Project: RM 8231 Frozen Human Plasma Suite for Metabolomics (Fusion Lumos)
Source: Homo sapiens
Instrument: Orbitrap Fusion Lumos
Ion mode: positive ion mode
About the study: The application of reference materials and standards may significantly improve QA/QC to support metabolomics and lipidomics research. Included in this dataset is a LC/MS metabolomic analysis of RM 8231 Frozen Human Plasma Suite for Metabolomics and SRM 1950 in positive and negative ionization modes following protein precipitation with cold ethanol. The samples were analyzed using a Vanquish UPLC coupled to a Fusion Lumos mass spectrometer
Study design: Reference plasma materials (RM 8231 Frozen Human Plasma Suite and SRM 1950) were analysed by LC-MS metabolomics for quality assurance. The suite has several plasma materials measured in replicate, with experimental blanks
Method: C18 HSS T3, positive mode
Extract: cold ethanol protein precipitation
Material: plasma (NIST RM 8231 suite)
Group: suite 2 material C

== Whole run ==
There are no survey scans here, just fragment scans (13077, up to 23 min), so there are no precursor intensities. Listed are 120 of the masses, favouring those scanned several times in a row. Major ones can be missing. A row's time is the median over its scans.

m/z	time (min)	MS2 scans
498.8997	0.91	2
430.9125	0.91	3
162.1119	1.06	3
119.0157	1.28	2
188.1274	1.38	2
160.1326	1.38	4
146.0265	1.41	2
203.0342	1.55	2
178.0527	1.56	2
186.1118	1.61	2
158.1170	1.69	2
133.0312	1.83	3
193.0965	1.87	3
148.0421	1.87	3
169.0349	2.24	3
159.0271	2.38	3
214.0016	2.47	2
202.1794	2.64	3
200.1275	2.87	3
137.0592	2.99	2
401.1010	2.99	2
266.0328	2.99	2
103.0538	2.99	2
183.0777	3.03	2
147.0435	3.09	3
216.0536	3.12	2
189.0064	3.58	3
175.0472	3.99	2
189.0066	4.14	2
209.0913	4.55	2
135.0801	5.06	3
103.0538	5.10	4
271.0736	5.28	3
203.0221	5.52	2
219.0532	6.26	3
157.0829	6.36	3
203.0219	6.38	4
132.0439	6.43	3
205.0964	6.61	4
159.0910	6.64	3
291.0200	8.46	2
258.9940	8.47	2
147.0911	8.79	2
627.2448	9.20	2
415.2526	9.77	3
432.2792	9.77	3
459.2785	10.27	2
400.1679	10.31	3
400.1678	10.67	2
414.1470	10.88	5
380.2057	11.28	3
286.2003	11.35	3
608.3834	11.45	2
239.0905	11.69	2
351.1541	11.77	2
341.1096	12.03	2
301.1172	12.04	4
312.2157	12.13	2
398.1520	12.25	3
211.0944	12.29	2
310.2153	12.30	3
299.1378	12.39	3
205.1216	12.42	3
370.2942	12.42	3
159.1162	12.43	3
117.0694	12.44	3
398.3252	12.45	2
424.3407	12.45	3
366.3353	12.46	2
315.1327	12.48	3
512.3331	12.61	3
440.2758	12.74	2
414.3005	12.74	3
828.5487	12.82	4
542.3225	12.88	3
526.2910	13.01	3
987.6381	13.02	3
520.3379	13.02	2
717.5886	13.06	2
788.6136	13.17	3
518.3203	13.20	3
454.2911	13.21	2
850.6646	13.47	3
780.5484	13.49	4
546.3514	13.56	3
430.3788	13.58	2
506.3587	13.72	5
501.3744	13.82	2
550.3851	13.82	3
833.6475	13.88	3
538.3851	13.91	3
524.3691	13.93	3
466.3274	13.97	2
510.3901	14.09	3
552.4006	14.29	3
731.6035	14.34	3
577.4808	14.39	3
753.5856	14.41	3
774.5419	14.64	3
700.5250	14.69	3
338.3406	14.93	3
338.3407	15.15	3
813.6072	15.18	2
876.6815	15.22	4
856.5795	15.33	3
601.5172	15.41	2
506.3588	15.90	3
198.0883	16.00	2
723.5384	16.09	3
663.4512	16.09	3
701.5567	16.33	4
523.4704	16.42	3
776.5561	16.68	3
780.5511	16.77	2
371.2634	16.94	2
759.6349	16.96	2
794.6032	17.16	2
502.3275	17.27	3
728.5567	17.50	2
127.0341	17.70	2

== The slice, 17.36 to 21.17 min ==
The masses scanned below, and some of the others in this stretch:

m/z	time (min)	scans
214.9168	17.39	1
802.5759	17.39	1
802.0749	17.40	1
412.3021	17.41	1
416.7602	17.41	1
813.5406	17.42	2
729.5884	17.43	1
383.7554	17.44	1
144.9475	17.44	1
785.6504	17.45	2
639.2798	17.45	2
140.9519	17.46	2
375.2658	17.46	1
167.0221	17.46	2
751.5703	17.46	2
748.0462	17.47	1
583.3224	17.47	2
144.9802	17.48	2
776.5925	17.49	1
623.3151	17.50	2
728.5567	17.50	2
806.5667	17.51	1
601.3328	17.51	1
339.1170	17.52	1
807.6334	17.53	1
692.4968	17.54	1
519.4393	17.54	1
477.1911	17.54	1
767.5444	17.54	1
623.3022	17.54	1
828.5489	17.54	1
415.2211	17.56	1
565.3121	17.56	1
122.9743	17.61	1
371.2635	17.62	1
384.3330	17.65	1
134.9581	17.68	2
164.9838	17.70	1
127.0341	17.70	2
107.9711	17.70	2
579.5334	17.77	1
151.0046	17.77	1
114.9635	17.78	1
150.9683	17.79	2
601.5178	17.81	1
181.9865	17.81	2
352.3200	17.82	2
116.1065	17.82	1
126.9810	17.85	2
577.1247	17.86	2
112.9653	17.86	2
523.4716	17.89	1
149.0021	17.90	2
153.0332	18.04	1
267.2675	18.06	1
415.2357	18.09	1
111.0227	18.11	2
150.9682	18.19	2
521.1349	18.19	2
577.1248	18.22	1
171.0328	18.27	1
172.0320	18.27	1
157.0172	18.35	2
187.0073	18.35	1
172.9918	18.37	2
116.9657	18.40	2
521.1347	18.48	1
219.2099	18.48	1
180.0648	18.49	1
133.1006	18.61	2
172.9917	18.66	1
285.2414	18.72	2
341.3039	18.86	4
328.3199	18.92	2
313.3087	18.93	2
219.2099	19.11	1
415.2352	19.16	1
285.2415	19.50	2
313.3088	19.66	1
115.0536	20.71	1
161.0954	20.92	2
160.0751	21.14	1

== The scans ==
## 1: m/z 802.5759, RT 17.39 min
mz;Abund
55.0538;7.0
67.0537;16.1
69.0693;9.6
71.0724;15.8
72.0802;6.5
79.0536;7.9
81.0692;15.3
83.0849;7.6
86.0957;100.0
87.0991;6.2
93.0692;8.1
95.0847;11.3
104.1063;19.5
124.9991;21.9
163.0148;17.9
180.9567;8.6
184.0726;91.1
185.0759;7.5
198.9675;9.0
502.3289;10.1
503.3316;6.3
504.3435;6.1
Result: Fragments with one fitting formula: 104.1063 C5H14NO+, 95.0847 C7H11+, 93.0692 C7H9+, 86.0957 C5H12N+, 83.0849 C6H11+, 81.0692 C6H9+, 79.0536 C6H7+, 72.0802 C4H10N+, 69.0693 C5H9+, 67.0537 C5H7+, 55.0538 C4H7+.

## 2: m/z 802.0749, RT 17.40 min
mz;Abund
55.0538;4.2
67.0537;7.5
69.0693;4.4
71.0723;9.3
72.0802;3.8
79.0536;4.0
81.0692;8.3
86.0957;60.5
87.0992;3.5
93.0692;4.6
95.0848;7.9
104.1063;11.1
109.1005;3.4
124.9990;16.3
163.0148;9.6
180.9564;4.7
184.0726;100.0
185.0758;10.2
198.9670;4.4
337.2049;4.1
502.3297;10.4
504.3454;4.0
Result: Fragments with one fitting formula: 104.1063 C5H14NO+, 95.0848 C7H11+, 86.0957 C5H12N+, 81.0692 C6H9+, 67.0537 C5H7+.

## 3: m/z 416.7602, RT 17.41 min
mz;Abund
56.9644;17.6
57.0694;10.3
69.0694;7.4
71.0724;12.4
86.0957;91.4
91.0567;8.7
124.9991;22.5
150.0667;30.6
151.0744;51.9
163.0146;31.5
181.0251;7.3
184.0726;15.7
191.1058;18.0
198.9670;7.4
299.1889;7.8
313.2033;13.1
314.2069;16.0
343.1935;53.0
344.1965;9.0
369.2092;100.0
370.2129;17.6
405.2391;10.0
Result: Fragments with one fitting formula: 151.0744 C9H11O2+, 86.0957 C5H12N+, 69.0694 C5H9+, 57.0694 C4H9+.

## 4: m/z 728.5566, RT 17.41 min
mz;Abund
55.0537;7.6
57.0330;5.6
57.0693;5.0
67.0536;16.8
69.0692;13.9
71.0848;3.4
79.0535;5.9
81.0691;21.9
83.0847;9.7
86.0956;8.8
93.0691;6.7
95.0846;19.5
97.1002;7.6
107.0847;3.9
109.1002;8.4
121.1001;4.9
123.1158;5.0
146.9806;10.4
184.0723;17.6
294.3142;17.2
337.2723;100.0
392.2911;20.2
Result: Composition C41H79NO7P+; not identified further. Class: Glycerophospholipids.
Fragment ions:
  55.0537 C4H7+
  57.0330 C3H5O+
  57.0693 C4H9+
  67.0536 C5H7+
  69.0692 C5H9+
  79.0535 C6H7+
  81.0691 C6H9+
  83.0847 C6H11+
  86.0956 C5H12N+
  93.0691 C7H9+
  95.0846 C7H11+
  97.1002 C7H13+
  109.1002 C8H13+
  121.1001 C9H13+
  123.1158 C9H15+
  184.0723 C5H15NO4P+
  294.3142 C20H40N+
  337.2723 C21H37O3+
  392.2911 C27H38NO+

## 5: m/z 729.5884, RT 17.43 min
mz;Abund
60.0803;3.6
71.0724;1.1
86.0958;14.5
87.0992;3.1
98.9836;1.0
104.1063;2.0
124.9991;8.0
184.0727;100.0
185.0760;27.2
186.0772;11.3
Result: Level 3: SM 36:2;O2 | C41H81N2O6P | [M+H]+.
Fragment ions:
  86.0958 C5H12N+
  124.9991 C2H6O4P+
  184.0727 C5H15NO4P+

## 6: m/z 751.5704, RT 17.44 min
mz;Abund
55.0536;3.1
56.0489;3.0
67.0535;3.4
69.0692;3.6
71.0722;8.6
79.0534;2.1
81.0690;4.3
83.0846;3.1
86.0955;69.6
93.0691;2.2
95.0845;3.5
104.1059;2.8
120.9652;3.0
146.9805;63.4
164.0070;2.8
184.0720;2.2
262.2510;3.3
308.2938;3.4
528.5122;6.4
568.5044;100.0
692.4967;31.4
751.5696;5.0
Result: Appears at about the same time as scan 5, and the two masses fit one molecule, C41H81N2O6P, as [M+H]+ there and [M+Na]+ here. That would make the ion C41H81N2NaO6P+.
Fragment ions:
  81.0690 C6H9+
  86.0955 C5H12N+
  146.9805 C2H5NaO4P+
  568.5044 C38H66NO2+
  751.5696 C41H81N2NaO6P+ (precursor)

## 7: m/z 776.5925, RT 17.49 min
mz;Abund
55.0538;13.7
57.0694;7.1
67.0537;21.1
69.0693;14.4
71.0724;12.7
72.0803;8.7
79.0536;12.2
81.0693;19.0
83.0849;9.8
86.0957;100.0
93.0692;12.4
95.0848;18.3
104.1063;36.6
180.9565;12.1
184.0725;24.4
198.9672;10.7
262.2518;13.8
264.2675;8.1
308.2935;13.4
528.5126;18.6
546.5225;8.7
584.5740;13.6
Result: Fragments with one fitting formula: 104.1063 C5H14NO+, 95.0848 C7H11+, 93.0692 C7H9+, 86.0957 C5H12N+, 83.0849 C6H11+, 81.0693 C6H9+, 79.0536 C6H7+, 72.0803 C4H10N+, 69.0693 C5H9+, 67.0537 C5H7+, 57.0694 C4H9+, 55.0538 C4H7+.

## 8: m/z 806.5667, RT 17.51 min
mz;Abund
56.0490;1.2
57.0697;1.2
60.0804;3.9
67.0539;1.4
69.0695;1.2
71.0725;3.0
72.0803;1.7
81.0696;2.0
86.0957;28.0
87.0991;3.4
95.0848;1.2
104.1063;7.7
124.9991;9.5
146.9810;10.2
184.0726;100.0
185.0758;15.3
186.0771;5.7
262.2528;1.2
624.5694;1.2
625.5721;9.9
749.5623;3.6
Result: [M+H]+ of PC 38:6, C46H80NO8P.
Fragment ions:
  86.0957 C5H12N+
  104.1063 C5H14NO+
  124.9991 C2H6O4P+
  184.0726 C5H15NO4P+
  625.5721 C39H77O5+

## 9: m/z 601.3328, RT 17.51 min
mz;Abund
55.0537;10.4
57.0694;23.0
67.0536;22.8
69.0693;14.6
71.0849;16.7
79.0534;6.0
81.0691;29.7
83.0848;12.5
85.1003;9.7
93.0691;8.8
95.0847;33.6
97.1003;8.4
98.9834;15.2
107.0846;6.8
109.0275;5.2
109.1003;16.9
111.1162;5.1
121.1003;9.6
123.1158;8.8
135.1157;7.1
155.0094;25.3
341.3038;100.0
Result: Best ion formula, uncertain: C27H54O12P+.
Fragment ions:
  55.0537 C4H7+
  57.0694 C4H9+
  67.0536 C5H7+
  69.0693 C5H9+
  71.0849 C5H11+
  79.0534 C6H7+
  81.0691 C6H9+
  83.0848 C6H11+
  85.1003 C6H13+
  93.0691 C7H9+
  95.0847 C7H11+
  97.1003 C7H13+
  98.9834 H4O4P+
  107.0846 C8H11+
  109.0275 C6H5O2+
  109.1003 C8H13+
  111.1162 C8H15+
  121.1003 C9H13+
  123.1158 C9H15+
  135.1157 C10H15+
  155.0094 C3H8O5P+

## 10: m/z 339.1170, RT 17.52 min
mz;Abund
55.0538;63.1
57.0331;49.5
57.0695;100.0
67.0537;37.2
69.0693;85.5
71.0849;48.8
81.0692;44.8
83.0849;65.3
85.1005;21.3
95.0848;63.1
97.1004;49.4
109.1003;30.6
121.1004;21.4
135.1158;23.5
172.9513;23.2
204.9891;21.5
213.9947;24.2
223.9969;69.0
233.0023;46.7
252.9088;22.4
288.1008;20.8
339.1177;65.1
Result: Tentative formulas, best first: C15H19N2O7+ 0.08. Fragments with one fitting formula: 135.1158 C10H15+, 121.1004 C9H13+, 109.1003 C8H13+, 97.1004 C7H13+, 95.0848 C7H11+, 85.1005 C6H13+, 83.0849 C6H11+, 81.0692 C6H9+, 71.0849 C5H11+, 69.0693 C5H9+, 67.0537 C5H7+, 57.0695 C4H9+, 57.0331 C3H5O+, 55.0538 C4H7+.

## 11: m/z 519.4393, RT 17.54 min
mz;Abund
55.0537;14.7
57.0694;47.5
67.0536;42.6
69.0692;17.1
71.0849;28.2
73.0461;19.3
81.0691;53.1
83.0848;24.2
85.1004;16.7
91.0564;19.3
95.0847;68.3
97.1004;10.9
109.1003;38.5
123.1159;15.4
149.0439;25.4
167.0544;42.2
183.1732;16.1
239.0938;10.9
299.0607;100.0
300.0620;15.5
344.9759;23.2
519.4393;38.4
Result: Fragments with one fitting formula: 149.0439 C5H9O5+, 123.1159 C9H15+, 109.1003 C8H13+, 97.1004 C7H13+, 95.0847 C7H11+, 85.1004 C6H13+, 83.0848 C6H11+, 81.0691 C6H9+, 71.0849 C5H11+, 69.0692 C5H9+, 67.0536 C5H7+, 57.0694 C4H9+, 55.0537 C4H7+.

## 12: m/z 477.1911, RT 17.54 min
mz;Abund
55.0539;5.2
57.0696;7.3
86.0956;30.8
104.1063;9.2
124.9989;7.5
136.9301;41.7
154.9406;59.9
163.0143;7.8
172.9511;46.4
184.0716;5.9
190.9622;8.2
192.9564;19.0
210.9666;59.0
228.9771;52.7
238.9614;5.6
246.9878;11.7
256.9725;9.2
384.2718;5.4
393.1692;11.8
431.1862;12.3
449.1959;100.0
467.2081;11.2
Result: Fragments with one fitting formula: 104.1063 C5H14NO+, 86.0956 C5H12N+, 57.0696 C4H9+, 55.0539 C4H7+.

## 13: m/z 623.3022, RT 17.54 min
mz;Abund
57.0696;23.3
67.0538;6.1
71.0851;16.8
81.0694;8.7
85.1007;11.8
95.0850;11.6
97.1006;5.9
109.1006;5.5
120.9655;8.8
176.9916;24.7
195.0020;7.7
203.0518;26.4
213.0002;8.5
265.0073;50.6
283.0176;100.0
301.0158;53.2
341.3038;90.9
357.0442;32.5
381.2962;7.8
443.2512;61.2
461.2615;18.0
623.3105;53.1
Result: Fragments with one fitting formula: 109.1006 C8H13+, 97.1006 C7H13+, 95.0850 C7H11+, 85.1007 C6H13+, 81.0694 C6H9+, 71.0851 C5H11+, 67.0538 C5H7+, 57.0696 C4H9+.

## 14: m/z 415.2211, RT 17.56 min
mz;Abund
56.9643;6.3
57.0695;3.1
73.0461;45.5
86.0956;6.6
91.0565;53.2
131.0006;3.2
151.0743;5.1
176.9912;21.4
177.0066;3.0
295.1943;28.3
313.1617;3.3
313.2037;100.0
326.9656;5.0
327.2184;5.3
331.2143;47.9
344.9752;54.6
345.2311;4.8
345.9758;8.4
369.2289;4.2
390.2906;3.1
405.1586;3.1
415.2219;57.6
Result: Fragments with one fitting formula: 151.0743 C9H11O2+, 86.0956 C5H12N+.

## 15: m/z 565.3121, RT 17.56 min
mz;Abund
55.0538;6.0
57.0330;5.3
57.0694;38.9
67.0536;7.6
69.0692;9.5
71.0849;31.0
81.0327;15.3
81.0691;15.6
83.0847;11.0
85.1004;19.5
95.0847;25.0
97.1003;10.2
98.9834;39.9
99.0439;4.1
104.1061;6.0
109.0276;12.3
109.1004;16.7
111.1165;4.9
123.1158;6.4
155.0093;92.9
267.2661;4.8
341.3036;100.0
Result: Likely the lipid LPI 18:0 (C27H53O12P, [M+H-2H2O]+).
Fragment ions:
  55.0538 C4H7+
  57.0330 C3H5O+
  57.0694 C4H9+
  67.0536 C5H7+
  69.0692 C5H9+
  71.0849 C5H11+
  81.0327 C5H5O+
  81.0691 C6H9+
  83.0847 C6H11+
  85.1004 C6H13+
  95.0847 C7H11+
  97.1003 C7H13+
  98.9834 H4O4P+
  99.0439 C5H7O2+
  109.0276 C6H5O2+
  109.1004 C8H13+
  111.1165 C8H15+
  123.1158 C9H15+
  155.0093 C3H8O5P+
  267.2661 C18H35O+
  341.3036 C21H41O3+

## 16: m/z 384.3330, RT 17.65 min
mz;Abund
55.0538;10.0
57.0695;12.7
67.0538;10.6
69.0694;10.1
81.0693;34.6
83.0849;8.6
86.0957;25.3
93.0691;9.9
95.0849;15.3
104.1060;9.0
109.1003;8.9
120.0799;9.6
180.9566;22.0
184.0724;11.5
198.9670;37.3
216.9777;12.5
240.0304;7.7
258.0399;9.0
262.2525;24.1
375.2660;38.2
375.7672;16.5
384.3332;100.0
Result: Fragments with one fitting formula: 120.0799 C8H10N+, 109.1003 C8H13+, 104.1060 C5H14NO+, 95.0849 C7H11+, 93.0691 C7H9+, 86.0957 C5H12N+, 83.0849 C6H11+, 81.0693 C6H9+, 69.0694 C5H9+, 67.0538 C5H7+, 57.0695 C4H9+, 55.0538 C4H7+.

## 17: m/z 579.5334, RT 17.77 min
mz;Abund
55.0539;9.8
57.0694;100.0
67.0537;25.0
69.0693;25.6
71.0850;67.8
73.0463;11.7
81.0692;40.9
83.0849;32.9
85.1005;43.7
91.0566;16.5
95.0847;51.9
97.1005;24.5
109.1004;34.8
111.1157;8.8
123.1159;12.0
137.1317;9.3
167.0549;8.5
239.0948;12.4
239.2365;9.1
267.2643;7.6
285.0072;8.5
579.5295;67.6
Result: Ion C37H71O4+, likely [M+H-H2O]+ of C37H72O5; structure open.
Fragment ions:
  55.0539 C4H7+
  57.0694 C4H9+
  67.0537 C5H7+
  69.0693 C5H9+
  71.0850 C5H11+
  81.0692 C6H9+
  83.0849 C6H11+
  85.1005 C6H13+
  95.0847 C7H11+
  97.1005 C7H13+
  109.1004 C8H13+
  111.1157 C8H15+
  123.1159 C9H15+
  137.1317 C10H17+
  579.5295 C37H71O4+ (precursor)

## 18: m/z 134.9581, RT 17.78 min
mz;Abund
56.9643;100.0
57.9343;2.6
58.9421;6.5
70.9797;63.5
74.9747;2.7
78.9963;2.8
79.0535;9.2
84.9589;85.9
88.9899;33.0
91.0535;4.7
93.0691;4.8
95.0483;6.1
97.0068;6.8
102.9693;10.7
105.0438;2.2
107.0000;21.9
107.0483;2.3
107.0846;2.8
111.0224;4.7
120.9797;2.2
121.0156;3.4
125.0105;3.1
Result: Unassigned.

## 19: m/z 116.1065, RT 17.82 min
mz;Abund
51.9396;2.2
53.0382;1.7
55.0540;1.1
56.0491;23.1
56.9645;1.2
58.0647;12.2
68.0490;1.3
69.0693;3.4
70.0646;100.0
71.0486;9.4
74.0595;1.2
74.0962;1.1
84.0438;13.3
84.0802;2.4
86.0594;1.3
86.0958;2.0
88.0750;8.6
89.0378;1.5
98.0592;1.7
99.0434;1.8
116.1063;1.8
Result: Composition C6H14NO+; not identified further.
Fragment ions:
  56.0491 C3H6N+ loss of C3H8O
  58.0647 C3H8N+ loss of C3H6O
  70.0646 C4H8N+ loss of C2H6O
  71.0486 C4H7O+ loss of C2H7N
  88.0750 C4H10NO+ loss of C2H4
  116.1063 C6H14NO+ (precursor)

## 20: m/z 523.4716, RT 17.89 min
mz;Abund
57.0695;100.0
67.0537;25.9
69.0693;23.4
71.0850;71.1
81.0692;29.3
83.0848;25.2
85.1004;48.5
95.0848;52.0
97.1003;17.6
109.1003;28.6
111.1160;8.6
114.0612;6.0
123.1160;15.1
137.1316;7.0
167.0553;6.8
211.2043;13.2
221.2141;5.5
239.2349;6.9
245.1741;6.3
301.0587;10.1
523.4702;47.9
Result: Ion C33H63O4+, likely [M+H-H2O]+ of C33H64O5; structure open. Class: Glycerolipids.
Fragment ions:
  57.0695 C4H9+
  67.0537 C5H7+
  69.0693 C5H9+
  71.0850 C5H11+
  81.0692 C6H9+
  83.0848 C6H11+
  85.1004 C6H13+
  95.0848 C7H11+
  97.1003 C7H13+
  109.1003 C8H13+
  111.1160 C8H15+
  123.1160 C9H15+
  137.1316 C10H17+
  211.2043 C14H27O+
  239.2349 C16H31O+
  523.4702 C33H63O4+ (precursor)

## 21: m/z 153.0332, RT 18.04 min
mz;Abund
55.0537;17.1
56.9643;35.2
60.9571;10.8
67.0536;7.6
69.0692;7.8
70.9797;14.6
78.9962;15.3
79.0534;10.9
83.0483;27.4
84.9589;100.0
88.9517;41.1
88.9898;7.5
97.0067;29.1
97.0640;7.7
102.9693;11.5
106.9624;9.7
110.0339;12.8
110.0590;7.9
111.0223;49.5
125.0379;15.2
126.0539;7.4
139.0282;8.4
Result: Neutral losses: CO to 125.0379, C2H2O to 111.0223. Fragments with one fitting formula: 79.0534 C6H7+.

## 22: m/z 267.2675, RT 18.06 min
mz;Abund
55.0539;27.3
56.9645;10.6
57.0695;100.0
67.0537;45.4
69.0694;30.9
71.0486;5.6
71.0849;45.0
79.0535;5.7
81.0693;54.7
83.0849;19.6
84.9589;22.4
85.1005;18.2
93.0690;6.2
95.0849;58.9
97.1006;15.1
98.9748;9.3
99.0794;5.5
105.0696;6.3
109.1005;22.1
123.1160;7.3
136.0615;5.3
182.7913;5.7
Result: Composition C18H35O+; not identified further.
Fragment ions:
  55.0539 C4H7+
  57.0695 C4H9+
  67.0537 C5H7+
  69.0694 C5H9+
  71.0486 C4H7O+
  71.0849 C5H11+
  79.0535 C6H7+
  81.0693 C6H9+
  83.0849 C6H11+
  85.1005 C6H13+
  93.0690 C7H9+
  95.0849 C7H11+
  97.1006 C7H13+
  99.0794 C6H11O+
  109.1005 C8H13+
  123.1160 C9H15+

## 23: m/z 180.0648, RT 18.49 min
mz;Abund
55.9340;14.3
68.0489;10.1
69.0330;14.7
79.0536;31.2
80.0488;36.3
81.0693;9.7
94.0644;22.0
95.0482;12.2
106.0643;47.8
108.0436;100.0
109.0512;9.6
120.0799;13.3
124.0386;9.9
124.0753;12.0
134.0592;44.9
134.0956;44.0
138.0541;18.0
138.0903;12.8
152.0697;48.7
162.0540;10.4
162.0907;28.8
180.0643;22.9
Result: Composition C9H10NO3+; not identified further.
Fragment ions:
  68.0489 C4H6N+
  69.0330 C4H5O+
  79.0536 C6H7+
  80.0488 C5H6N+
  81.0693 C6H9+ loss of C3HNO3
  94.0644 C6H8N+ loss of C3H2O3
  95.0482 C6H7O+ loss of C3H3NO2
  106.0643 C7H8N+ loss of C2H2O3
  108.0436 C6H6NO+ loss of C3H4O2
  124.0386 C6H6NO2+ loss of C3H4O
  124.0753 C7H10NO+ loss of C2O2
  134.0592 C8H8NO+ loss of CH2O2
  138.0541 C7H8NO2+ loss of C2H2O
  152.0697 C8H10NO2+ loss of CO
  162.0540 C9H8NO2+ loss of H2O
  180.0643 C9H10NO3+ (precursor)
Chance of each structure:
  alapyridaine, CC(C(=O)[O-])[n+]1cc(O)ccc1CO as [M+H-H2O]+, p=4%
  2-[2-formyl-5-(hydroxymethyl)pyrrol-1-yl]propanoic acid, CC(C(=O)O)n1c(C=O)ccc1CO as [M+H-H2O]+ (in silico), p=4%
  CC1C(=O)OCc2ccc(C=O)n21 as [M+H]+, p=3%
  not listed, p=89%

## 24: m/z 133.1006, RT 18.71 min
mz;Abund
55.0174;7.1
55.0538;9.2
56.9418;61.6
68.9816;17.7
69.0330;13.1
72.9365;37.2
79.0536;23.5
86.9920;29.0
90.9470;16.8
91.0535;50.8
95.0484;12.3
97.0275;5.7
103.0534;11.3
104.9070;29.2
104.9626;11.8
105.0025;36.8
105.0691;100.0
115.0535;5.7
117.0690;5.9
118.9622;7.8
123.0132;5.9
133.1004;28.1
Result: Best ion formula, uncertain: C10H13+. Much of the strong signal is not assigned to this ion.

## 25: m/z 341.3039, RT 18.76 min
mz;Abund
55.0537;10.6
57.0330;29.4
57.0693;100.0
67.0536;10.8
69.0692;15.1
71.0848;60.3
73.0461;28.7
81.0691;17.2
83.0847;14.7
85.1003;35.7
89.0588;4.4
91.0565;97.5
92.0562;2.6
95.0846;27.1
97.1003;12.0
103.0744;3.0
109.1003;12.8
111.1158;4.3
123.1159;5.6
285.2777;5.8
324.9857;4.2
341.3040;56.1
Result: Composition C21H41O3+; not identified further.
Fragment ions:
  55.0537 C4H7+
  57.0330 C3H5O+
  57.0693 C4H9+
  67.0536 C5H7+
  69.0692 C5H9+
  71.0848 C5H11+
  81.0691 C6H9+
  83.0847 C6H11+
  85.1003 C6H13+
  95.0846 C7H11+
  97.1003 C7H13+
  109.1003 C8H13+
  111.1158 C8H15+
  123.1159 C9H15+
  285.2777 C18H37O2+ loss of C3H4O
  341.3040 C21H41O3+ (precursor)

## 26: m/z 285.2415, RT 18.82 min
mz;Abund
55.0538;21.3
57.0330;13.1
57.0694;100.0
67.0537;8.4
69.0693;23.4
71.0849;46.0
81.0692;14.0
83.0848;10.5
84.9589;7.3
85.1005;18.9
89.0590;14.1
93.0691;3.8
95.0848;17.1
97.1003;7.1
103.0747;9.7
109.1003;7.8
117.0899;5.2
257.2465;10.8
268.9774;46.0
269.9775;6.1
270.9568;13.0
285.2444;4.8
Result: Composition C17H33O3+; not identified further.
Fragment ions:
  55.0538 C4H7+
  57.0330 C3H5O+
  57.0694 C4H9+
  67.0537 C5H7+
  69.0693 C5H9+
  71.0849 C5H11+
  81.0692 C6H9+
  83.0848 C6H11+
  85.1005 C6H13+
  95.0848 C7H11+
  97.1003 C7H13+
  103.0747 C5H11O2+
  109.1003 C8H13+
  117.0899 C6H13O2+
  257.2465 C16H33O2+ loss of CO

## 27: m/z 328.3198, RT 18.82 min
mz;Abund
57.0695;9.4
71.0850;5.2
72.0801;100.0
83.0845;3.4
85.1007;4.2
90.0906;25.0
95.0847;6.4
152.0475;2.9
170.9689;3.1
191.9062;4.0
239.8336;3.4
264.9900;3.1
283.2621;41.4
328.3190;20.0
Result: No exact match. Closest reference: GABA-C16:0, CCCCCCCCCCCCCCCC(=O)NCCCC(=O)O ([M+H]+ 342.3003), shifted by -13.9793 (+H2 -O). Formula C20H41NO2, [M+H]+. The scaffold is a hypothesis.
Fragment ions:
  57.0695 C4H9+
  71.0850 C5H11+
  72.0801 C4H10N+
  83.0845 C6H11+
  85.1007 C6H13+
  90.0906 C4H12NO+
  95.0847 C7H11+
  328.3190 C20H42NO2+ (precursor)

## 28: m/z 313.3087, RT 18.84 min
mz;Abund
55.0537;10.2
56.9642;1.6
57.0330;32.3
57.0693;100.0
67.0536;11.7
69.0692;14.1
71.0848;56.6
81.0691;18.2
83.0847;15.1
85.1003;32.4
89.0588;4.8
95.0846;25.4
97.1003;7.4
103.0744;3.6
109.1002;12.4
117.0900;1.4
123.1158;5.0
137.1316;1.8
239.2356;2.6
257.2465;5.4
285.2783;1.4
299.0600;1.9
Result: Ion C20H41O2+, likely [M+H]+ of C20H40O2; structure open.
Fragment ions:
  55.0537 C4H7+
  57.0330 C3H5O+
  57.0693 C4H9+
  67.0536 C5H7+
  69.0692 C5H9+
  71.0848 C5H11+
  81.0691 C6H9+
  83.0847 C6H11+
  85.1003 C6H13+
  95.0846 C7H11+
  97.1003 C7H13+
  109.1002 C8H13+
  123.1158 C9H15+
  257.2465 C16H33O2+ loss of C4H8
Chance of each structure for C20H40O2 [M+H]+:
  eicosanoate, CCCCCCCCCCCCCCCCCCCC(=O)O, p=13%
  Butyl palmitate, CCCCCCCCCCCCCCCC(=O)OCCCC, p=9%
  Isobutyl palmitate, CCCCCCCCCCCCCCCC(=O)OCC(C)C, p=5%
  ethyl stearate, CCCCCCCCCCCCCCCCCC(=O)OCC, p=4%
  heptadecyl propanoate, CCCCCCCCCCCCCCCCCOC(=O)CC, p=3%
  not listed, p=66%

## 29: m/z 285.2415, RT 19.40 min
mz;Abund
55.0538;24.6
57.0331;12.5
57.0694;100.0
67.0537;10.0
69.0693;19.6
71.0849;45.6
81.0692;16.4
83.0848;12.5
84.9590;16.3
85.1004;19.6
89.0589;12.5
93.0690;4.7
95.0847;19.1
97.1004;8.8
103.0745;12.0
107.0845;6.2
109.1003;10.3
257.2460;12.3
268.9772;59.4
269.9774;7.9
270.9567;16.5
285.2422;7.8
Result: Composition C17H33O3+; not identified further.
Fragment ions:
  55.0538 C4H7+
  57.0331 C3H5O+
  57.0694 C4H9+
  67.0537 C5H7+
  69.0693 C5H9+
  71.0849 C5H11+
  81.0692 C6H9+
  83.0848 C6H11+
  85.1004 C6H13+
  93.0690 C7H9+
  95.0847 C7H11+
  97.1004 C7H13+
  103.0745 C5H11O2+
  107.0845 C8H11+
  109.1003 C8H13+
  257.2460 C16H33O2+ loss of CO
  285.2422 C17H33O3+ (precursor)

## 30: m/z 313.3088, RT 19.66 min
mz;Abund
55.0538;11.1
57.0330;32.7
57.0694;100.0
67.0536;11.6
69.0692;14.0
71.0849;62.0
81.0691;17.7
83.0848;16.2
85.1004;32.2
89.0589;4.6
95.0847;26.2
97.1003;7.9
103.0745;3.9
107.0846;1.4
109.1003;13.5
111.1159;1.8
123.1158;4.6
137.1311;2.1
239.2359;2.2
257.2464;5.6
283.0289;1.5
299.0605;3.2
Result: Ion C20H41O2+, likely [M+H]+ of C20H40O2; structure open.
Fragment ions:
  55.0538 C4H7+
  57.0330 C3H5O+
  57.0694 C4H9+
  67.0536 C5H7+
  69.0692 C5H9+
  71.0849 C5H11+
  81.0691 C6H9+
  83.0848 C6H11+
  85.1004 C6H13+
  95.0847 C7H11+
  97.1003 C7H13+
  109.1003 C8H13+
  123.1158 C9H15+
  257.2464 C16H33O2+ loss of C4H8
Chance of each structure for C20H40O2 [M+H]+:
  eicosanoate, CCCCCCCCCCCCCCCCCCCC(=O)O, p=13%
  Butyl palmitate, CCCCCCCCCCCCCCCC(=O)OCCCC, p=9%
  Isobutyl palmitate, CCCCCCCCCCCCCCCC(=O)OCC(C)C, p=5%
  ethyl stearate, CCCCCCCCCCCCCCCCCC(=O)OCC, p=4%
  heptadecyl propanoate, CCCCCCCCCCCCCCCCCOC(=O)CC, p=3%
  not listed, p=66%

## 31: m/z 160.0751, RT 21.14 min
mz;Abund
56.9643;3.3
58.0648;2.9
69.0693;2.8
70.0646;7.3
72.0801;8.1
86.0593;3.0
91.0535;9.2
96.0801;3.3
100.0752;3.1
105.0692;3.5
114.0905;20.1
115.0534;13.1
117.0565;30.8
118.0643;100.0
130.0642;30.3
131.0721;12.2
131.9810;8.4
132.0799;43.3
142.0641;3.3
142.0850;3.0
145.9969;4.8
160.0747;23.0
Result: Level 3: C10H9NO | [M+H]+ | Indole-3-acetaldehyde or isomer | O=CCc1c[nH]c2ccccc12.
Fragment ions:
  91.0535 C7H7+ loss of C3H3NO
  105.0692 C8H9+ loss of C2HNO
  115.0534 C9H7+ loss of CH3NO
  117.0565 C8H7N+•
  118.0643 C8H8N+ loss of C2H2O
  130.0642 C9H8N+ loss of CH2O
  131.0721 C9H9N+•
  132.0799 C9H10N+ loss of CO
  142.0641 C10H8N+ loss of H2O
  160.0747 C10H10NO+ (precursor)

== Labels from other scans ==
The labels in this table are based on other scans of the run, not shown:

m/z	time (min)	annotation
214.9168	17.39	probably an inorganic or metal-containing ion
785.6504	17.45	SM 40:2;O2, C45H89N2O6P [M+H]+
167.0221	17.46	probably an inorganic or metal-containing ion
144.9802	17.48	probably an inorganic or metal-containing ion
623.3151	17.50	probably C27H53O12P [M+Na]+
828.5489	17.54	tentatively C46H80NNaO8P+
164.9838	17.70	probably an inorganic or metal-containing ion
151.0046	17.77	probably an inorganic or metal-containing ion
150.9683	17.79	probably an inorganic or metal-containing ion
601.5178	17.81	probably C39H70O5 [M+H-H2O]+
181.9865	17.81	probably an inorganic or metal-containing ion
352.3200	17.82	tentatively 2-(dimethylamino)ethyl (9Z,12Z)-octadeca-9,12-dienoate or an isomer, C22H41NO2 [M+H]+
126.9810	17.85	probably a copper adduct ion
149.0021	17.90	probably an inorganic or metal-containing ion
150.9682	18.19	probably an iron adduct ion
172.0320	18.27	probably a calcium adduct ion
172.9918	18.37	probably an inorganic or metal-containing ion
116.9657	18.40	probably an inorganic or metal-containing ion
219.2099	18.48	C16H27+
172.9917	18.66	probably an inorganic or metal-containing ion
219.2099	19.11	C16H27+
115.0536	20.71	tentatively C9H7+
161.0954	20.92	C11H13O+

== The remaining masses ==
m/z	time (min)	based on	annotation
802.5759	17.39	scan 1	not assigned
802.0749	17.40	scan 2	not assigned
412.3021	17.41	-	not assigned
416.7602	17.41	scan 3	not assigned
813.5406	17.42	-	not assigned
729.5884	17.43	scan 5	SM 36:2;O2, C41H81N2O6P [M+H]+
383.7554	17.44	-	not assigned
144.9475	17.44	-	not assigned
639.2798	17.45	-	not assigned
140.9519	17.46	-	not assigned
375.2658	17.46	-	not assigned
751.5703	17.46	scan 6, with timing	probably [M+Na]+ of the molecule that gives 729.5884 (SM 36:2;O2)
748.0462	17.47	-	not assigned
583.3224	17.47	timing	probably [M+H-H2O]+ of the molecule that gives 565.3121 (likely LPI 18:0)
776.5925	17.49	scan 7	not assigned
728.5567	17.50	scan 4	C41H79NO7P+
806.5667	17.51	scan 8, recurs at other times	PC 38:6, C46H80NO8P [M+H]+ (perhaps background, or a peak's tail)
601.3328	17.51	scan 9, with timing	probably [M+H]+ of the molecule that gives 565.3121 (likely LPI 18:0)
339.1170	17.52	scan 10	not assigned
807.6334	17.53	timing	probably [M+Na]+ of the molecule that gives 785.6504 (SM 40:2;O2)
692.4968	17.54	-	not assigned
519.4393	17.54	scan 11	not assigned
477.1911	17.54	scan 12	not assigned
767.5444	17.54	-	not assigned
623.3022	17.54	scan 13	not assigned
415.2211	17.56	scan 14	not assigned
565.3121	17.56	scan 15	likely LPI 18:0, C27H53O12P [M+H-2H2O]+
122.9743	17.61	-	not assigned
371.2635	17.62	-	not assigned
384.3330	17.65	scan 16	not assigned
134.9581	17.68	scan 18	not assigned
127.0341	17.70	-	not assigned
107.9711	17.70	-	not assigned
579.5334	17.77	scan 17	probably C37H72O5 [M+H-H2O]+
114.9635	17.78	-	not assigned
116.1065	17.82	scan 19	C6H14NO+
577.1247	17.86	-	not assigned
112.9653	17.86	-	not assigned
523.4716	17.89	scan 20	probably C33H64O5 [M+H-H2O]+
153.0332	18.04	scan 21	not assigned
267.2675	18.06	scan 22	C18H35O+
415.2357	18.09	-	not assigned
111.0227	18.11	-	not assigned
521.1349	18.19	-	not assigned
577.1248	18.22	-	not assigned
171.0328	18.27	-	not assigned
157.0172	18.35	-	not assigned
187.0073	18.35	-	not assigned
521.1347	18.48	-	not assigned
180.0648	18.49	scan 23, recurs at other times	C9H10NO3+ (perhaps background, or a peak's tail)
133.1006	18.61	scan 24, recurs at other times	tentatively C10H13+ (the spectrum may be mixed) (perhaps background, or a peak's tail)
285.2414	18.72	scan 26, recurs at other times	C17H33O3+ (perhaps background, or a peak's tail)
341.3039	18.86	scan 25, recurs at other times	C21H41O3+ (perhaps background, or a peak's tail)
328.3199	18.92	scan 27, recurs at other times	probably C20H41NO2 [M+H]+ (perhaps background, or a peak's tail)
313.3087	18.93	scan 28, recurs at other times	probably C20H40O2 [M+H]+ (perhaps background, or a peak's tail)
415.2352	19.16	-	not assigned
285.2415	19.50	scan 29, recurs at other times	C17H33O3+ (perhaps background, or a peak's tail)
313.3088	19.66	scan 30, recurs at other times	probably C20H40O2 [M+H]+ (perhaps background, or a peak's tail)
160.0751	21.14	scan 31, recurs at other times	tentatively Indole-3-acetaldehyde or an isomer, C10H9NO [M+H]+ (perhaps background, or a peak's tail)

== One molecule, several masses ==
- At 17.43 min, 2 masses probably come from one molecule, SM 36:2;O2 (C41H81N2O6P): 729.5884 [M+H]+ and 751.5703 [M+Na]+.
- At 17.45 min, 2 masses probably come from one molecule, SM 40:2;O2 (C45H89N2O6P): 785.6504 [M+H]+ and 807.6334 [M+Na]+.
- At 17.56 min, 3 masses probably come from one molecule, likely LPI 18:0 (C27H53O12P): 565.3121 [M+H-2H2O]+, 601.3328 [M+H]+ and 583.3224 [M+H-H2O]+.